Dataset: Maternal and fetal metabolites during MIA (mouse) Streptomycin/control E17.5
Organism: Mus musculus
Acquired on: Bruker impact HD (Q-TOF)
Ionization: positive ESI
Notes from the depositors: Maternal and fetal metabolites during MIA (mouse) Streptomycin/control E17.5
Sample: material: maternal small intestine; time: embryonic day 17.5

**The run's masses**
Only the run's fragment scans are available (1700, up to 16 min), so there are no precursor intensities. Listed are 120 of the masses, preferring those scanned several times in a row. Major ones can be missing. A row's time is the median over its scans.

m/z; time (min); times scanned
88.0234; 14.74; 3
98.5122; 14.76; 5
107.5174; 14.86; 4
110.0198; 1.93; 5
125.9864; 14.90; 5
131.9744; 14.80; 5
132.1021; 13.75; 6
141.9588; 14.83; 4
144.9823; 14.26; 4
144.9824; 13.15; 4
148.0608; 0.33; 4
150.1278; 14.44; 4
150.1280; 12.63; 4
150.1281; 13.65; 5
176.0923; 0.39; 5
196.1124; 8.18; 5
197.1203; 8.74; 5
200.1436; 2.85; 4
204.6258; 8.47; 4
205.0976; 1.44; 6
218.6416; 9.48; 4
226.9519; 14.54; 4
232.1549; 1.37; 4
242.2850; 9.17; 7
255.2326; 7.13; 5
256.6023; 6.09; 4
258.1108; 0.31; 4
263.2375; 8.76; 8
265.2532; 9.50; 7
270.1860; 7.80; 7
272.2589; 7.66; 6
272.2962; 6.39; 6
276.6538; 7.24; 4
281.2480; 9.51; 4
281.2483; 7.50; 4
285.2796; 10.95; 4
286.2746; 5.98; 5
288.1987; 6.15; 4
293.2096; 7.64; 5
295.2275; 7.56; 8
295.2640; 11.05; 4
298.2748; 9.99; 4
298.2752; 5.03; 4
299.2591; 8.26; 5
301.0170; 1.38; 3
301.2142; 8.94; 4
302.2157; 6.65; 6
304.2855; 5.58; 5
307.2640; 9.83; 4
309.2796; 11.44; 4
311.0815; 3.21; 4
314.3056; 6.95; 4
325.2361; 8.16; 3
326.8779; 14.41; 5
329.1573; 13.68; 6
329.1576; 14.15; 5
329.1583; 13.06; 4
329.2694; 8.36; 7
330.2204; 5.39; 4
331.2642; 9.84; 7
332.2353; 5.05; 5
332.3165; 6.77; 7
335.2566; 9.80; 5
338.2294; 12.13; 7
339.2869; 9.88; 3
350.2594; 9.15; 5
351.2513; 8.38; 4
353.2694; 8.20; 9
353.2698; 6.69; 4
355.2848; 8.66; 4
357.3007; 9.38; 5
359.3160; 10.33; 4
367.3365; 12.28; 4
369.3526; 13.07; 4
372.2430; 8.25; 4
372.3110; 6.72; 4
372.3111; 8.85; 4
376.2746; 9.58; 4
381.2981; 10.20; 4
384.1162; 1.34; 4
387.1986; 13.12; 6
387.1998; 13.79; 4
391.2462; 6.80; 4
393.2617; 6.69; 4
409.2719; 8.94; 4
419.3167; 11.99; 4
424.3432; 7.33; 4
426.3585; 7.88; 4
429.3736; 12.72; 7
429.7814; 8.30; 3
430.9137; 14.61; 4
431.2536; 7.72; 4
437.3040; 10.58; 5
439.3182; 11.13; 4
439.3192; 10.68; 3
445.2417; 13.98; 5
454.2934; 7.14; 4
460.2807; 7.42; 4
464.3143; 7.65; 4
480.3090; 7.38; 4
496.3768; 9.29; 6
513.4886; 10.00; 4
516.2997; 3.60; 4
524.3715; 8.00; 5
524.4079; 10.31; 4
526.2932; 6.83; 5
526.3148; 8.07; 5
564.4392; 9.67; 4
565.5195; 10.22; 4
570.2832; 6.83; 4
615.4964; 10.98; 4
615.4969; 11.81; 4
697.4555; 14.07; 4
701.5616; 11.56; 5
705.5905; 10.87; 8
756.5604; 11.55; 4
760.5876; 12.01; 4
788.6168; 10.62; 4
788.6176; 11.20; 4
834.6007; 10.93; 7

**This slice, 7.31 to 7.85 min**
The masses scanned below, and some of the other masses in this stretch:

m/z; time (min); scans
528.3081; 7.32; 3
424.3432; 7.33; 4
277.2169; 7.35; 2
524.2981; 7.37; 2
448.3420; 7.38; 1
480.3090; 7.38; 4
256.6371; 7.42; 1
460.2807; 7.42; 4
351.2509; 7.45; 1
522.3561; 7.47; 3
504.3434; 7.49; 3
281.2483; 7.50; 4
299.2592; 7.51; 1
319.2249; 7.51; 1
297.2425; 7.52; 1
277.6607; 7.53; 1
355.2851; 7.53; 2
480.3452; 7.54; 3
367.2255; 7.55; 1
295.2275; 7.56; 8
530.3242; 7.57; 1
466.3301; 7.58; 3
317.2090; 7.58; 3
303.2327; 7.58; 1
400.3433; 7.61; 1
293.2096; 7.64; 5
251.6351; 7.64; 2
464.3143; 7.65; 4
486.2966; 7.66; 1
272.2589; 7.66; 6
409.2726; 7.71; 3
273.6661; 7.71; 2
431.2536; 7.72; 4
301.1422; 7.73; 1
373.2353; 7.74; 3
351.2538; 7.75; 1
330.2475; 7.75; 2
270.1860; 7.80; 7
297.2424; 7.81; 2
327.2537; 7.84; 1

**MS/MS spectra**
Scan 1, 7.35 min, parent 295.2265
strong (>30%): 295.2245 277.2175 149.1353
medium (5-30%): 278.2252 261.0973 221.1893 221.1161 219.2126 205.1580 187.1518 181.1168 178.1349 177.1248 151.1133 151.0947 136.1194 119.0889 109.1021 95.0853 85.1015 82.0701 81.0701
Low-mass fragments fit 95.0853 C7H11+, 85.1015 C6H13+, 81.0701 C6H9+.

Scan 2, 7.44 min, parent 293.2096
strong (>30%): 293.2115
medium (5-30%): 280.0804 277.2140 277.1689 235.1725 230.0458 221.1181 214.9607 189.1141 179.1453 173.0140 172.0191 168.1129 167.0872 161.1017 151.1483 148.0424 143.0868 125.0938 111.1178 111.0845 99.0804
Low-mass fragments fit 168.1129 C8H14N3O+, 151.1483 C11H19+, 99.0804 C6H11O+.

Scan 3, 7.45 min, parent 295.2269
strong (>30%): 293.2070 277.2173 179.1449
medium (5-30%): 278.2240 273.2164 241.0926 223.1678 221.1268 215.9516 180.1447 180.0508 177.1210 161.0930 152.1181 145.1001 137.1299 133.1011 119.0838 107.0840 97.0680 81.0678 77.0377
The ion is C18H31O3+. Some main peaks are unassigned, so the spectrum may be mixed.

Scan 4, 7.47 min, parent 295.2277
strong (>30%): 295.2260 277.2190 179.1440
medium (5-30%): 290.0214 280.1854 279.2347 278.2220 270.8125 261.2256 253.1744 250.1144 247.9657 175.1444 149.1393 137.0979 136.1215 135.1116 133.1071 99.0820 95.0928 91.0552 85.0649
The ion is C18H31O3+. A better scan would help confirm this.

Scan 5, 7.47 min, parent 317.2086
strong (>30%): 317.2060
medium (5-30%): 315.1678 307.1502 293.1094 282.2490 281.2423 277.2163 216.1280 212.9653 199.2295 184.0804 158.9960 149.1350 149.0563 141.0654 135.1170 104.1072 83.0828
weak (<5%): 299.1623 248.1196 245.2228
Low-mass fragments fit 141.0654 C6H9N2O2+, 135.1170 C10H15+, 104.1072 C5H14NO+. Often a marker: 104.1072 (choline); isomers are possible.

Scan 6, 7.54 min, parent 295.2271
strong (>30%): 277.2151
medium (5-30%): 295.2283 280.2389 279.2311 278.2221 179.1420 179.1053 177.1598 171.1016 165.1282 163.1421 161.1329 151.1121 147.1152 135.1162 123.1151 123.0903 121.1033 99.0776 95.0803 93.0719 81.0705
The ion is C18H31O3+.

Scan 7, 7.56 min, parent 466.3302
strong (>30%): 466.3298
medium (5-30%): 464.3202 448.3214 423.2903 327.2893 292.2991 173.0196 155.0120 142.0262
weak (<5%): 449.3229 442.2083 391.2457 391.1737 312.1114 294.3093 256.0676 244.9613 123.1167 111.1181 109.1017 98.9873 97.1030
The ion is C23H49NO6P+. A better scan would help confirm this.

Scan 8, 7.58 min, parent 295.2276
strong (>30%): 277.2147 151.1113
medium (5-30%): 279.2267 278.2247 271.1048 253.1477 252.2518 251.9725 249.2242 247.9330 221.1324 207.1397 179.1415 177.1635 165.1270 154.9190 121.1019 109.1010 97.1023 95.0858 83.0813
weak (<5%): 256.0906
The ion is C18H31O3+.

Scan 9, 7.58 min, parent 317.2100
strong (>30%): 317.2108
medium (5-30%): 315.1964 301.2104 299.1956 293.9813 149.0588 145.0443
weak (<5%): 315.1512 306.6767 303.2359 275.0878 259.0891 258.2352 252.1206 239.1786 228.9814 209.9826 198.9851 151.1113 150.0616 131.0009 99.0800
The ion is C18H30NaO3+. This ion alone may not settle the call.

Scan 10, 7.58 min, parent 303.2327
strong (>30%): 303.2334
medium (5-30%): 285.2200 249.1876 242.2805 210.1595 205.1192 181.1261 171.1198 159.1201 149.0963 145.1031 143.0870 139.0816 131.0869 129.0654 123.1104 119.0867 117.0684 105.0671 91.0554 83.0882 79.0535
The ion is C20H31O2+.

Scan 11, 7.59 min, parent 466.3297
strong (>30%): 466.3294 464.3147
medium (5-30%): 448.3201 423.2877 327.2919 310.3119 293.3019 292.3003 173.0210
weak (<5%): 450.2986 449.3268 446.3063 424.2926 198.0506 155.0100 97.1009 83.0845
The ion is C23H49NO6P+.

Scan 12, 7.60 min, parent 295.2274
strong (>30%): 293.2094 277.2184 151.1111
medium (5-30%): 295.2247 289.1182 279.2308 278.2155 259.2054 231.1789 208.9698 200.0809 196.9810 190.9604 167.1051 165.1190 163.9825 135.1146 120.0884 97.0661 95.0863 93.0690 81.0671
The ion is C18H31O3+.

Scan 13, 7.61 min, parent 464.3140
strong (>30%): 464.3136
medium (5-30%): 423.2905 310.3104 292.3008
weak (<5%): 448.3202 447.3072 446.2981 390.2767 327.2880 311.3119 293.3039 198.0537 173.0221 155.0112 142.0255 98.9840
Ion C23H47NO6P+, likely [M+H]+ of C23H46NO6P; structure open.
Structure candidates for C23H46NO6P [M+H]+, most likely first:
CCCCCC=CCC=CCCCCCCCCNCCOP(=O)(O)OCC(O)CO (in silico), p=14%
none of these, p=86%
Fragment ions:
464.3136 precursor
390.2767 C20H41NO4P+ (C3H6O2 lost)
310.3104 C20H40NO+ (C3H7O5P lost)
292.3008 C20H38N+ (C3H9O6P lost)
198.0537 C5H13NO5P+
173.0221 C3H10O6P+
155.0112 C3H8O5P+
98.9840 H4O4P+

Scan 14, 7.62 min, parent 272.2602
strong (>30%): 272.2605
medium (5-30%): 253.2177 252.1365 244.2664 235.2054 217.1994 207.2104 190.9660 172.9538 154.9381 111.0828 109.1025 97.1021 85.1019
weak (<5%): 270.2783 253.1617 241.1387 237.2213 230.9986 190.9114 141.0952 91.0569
Losses from the precursor: CO to 244.2664. Low-mass fragments fit 85.1019 C6H13+.

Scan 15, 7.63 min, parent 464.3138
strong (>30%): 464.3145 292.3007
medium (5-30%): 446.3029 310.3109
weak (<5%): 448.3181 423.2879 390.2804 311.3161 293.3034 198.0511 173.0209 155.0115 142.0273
Lipid LPE O-18:2 (C23H46NO6P, [M+H]+), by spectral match. The chain is known only by its carbons and double bonds.
Fragment ions:
464.3145 precursor
446.3029 C23H45NO5P+ (H2O lost)
310.3109 C20H40NO+ (C3H7O5P lost)
292.3007 C20H38N+ (C3H9O6P lost)
173.0209 C3H10O6P+
155.0115 C3H8O5P+

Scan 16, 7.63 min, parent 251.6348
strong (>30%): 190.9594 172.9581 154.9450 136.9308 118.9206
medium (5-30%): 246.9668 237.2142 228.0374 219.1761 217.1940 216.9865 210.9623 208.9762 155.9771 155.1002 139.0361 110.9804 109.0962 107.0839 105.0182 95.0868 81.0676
Unassigned.

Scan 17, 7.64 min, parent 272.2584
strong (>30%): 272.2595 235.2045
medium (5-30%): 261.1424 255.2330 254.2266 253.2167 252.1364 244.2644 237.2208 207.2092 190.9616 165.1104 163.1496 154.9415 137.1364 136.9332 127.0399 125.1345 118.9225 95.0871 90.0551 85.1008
The ion is C16H34NO2+. Some main peaks are unassigned, so the spectrum may be mixed.

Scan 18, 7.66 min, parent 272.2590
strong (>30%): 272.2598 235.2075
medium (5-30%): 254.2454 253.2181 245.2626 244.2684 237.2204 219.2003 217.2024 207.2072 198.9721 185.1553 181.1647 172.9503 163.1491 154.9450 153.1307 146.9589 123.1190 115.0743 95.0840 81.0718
Ion formula probably C16H34NO2+. Some main peaks are unassigned, so the spectrum may be mixed.

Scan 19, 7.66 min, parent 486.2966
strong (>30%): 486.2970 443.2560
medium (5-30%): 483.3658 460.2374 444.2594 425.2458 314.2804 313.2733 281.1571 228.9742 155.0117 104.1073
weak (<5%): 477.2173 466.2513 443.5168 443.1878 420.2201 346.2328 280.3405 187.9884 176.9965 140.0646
Elutes with scan 15, and the two masses fit one molecule, C23H46NO6P, as [M+H]+ there and [M+Na]+ here. That would make the ion C23H46NNaO6P+.

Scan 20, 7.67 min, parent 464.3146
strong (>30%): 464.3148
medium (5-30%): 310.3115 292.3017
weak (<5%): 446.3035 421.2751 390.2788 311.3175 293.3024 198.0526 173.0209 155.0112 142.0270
The ion is C23H47NO6P+.

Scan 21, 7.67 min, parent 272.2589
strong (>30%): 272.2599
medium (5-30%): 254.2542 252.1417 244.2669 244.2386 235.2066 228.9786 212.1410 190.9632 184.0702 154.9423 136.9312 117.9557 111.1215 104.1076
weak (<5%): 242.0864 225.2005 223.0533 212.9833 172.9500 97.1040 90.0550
Ion formula probably C16H34NO2+.

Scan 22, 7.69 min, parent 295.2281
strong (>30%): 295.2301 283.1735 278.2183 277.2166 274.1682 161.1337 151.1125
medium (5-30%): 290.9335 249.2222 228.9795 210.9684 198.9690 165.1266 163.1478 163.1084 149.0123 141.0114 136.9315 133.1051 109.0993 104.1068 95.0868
Ion formula probably C18H31O3+.

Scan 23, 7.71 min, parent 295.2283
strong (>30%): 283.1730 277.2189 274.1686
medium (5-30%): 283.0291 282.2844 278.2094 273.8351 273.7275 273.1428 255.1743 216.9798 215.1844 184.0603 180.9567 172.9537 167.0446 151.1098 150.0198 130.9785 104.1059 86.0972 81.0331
Losses from the precursor: H2O to 277.2189. Low-mass fragments fit 86.0972 C5H12N+.

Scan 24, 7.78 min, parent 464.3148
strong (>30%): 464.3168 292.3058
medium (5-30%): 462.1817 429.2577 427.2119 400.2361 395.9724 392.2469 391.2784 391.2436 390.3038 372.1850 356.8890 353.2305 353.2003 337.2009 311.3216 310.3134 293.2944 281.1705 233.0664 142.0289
The ion is C23H47NO6P+. A better scan would help confirm this.

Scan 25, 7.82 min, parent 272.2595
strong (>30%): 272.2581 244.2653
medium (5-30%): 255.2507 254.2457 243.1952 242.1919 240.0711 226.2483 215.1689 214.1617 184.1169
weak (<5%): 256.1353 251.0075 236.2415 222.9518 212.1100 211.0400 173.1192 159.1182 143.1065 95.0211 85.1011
Ion formula probably C16H34NO2+.

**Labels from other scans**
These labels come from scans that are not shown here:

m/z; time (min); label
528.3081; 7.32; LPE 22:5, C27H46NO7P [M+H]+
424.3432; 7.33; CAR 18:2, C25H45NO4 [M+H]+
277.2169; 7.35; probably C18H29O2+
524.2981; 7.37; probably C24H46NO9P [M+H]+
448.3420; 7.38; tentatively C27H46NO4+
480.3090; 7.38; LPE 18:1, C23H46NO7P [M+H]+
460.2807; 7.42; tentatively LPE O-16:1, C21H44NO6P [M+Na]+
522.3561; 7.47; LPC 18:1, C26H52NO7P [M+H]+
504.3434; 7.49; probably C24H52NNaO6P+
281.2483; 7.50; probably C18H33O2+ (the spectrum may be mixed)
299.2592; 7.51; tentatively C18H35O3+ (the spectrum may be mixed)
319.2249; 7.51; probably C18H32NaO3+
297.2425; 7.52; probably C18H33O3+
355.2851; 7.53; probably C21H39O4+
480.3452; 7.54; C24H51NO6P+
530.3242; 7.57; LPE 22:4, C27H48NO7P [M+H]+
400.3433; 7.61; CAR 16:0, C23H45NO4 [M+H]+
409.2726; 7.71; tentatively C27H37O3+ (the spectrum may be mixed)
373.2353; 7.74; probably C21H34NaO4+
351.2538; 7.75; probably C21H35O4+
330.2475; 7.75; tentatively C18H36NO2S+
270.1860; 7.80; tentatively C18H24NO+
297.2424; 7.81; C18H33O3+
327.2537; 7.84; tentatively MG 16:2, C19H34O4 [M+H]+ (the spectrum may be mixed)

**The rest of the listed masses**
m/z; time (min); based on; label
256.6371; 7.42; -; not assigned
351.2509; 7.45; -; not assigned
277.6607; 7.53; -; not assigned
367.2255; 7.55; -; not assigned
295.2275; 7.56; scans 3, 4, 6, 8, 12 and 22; probably C18H31O3+ (the spectrum may be mixed)
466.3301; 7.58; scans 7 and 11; probably C23H49NO6P+
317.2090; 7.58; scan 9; probably C18H30NaO3+
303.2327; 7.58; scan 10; probably C20H31O2+
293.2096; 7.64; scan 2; not assigned
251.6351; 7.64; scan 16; not assigned
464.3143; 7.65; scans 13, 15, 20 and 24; putatively LPE O-18:2, C23H46NO6P [M+H]+
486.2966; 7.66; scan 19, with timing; probably [M+Na]+ of the molecule that gives 464.3143 (putatively LPE O-18:2)
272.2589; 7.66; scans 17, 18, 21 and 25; probably C16H34NO2+ (the spectrum may be mixed)
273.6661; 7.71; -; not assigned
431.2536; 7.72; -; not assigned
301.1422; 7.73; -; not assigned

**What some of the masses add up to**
- At 7.65 min, 2 masses probably come from one molecule, putatively LPE O-18:2 (C23H46NO6P): 464.3143 [M+H]+ and 486.2966 [M+Na]+.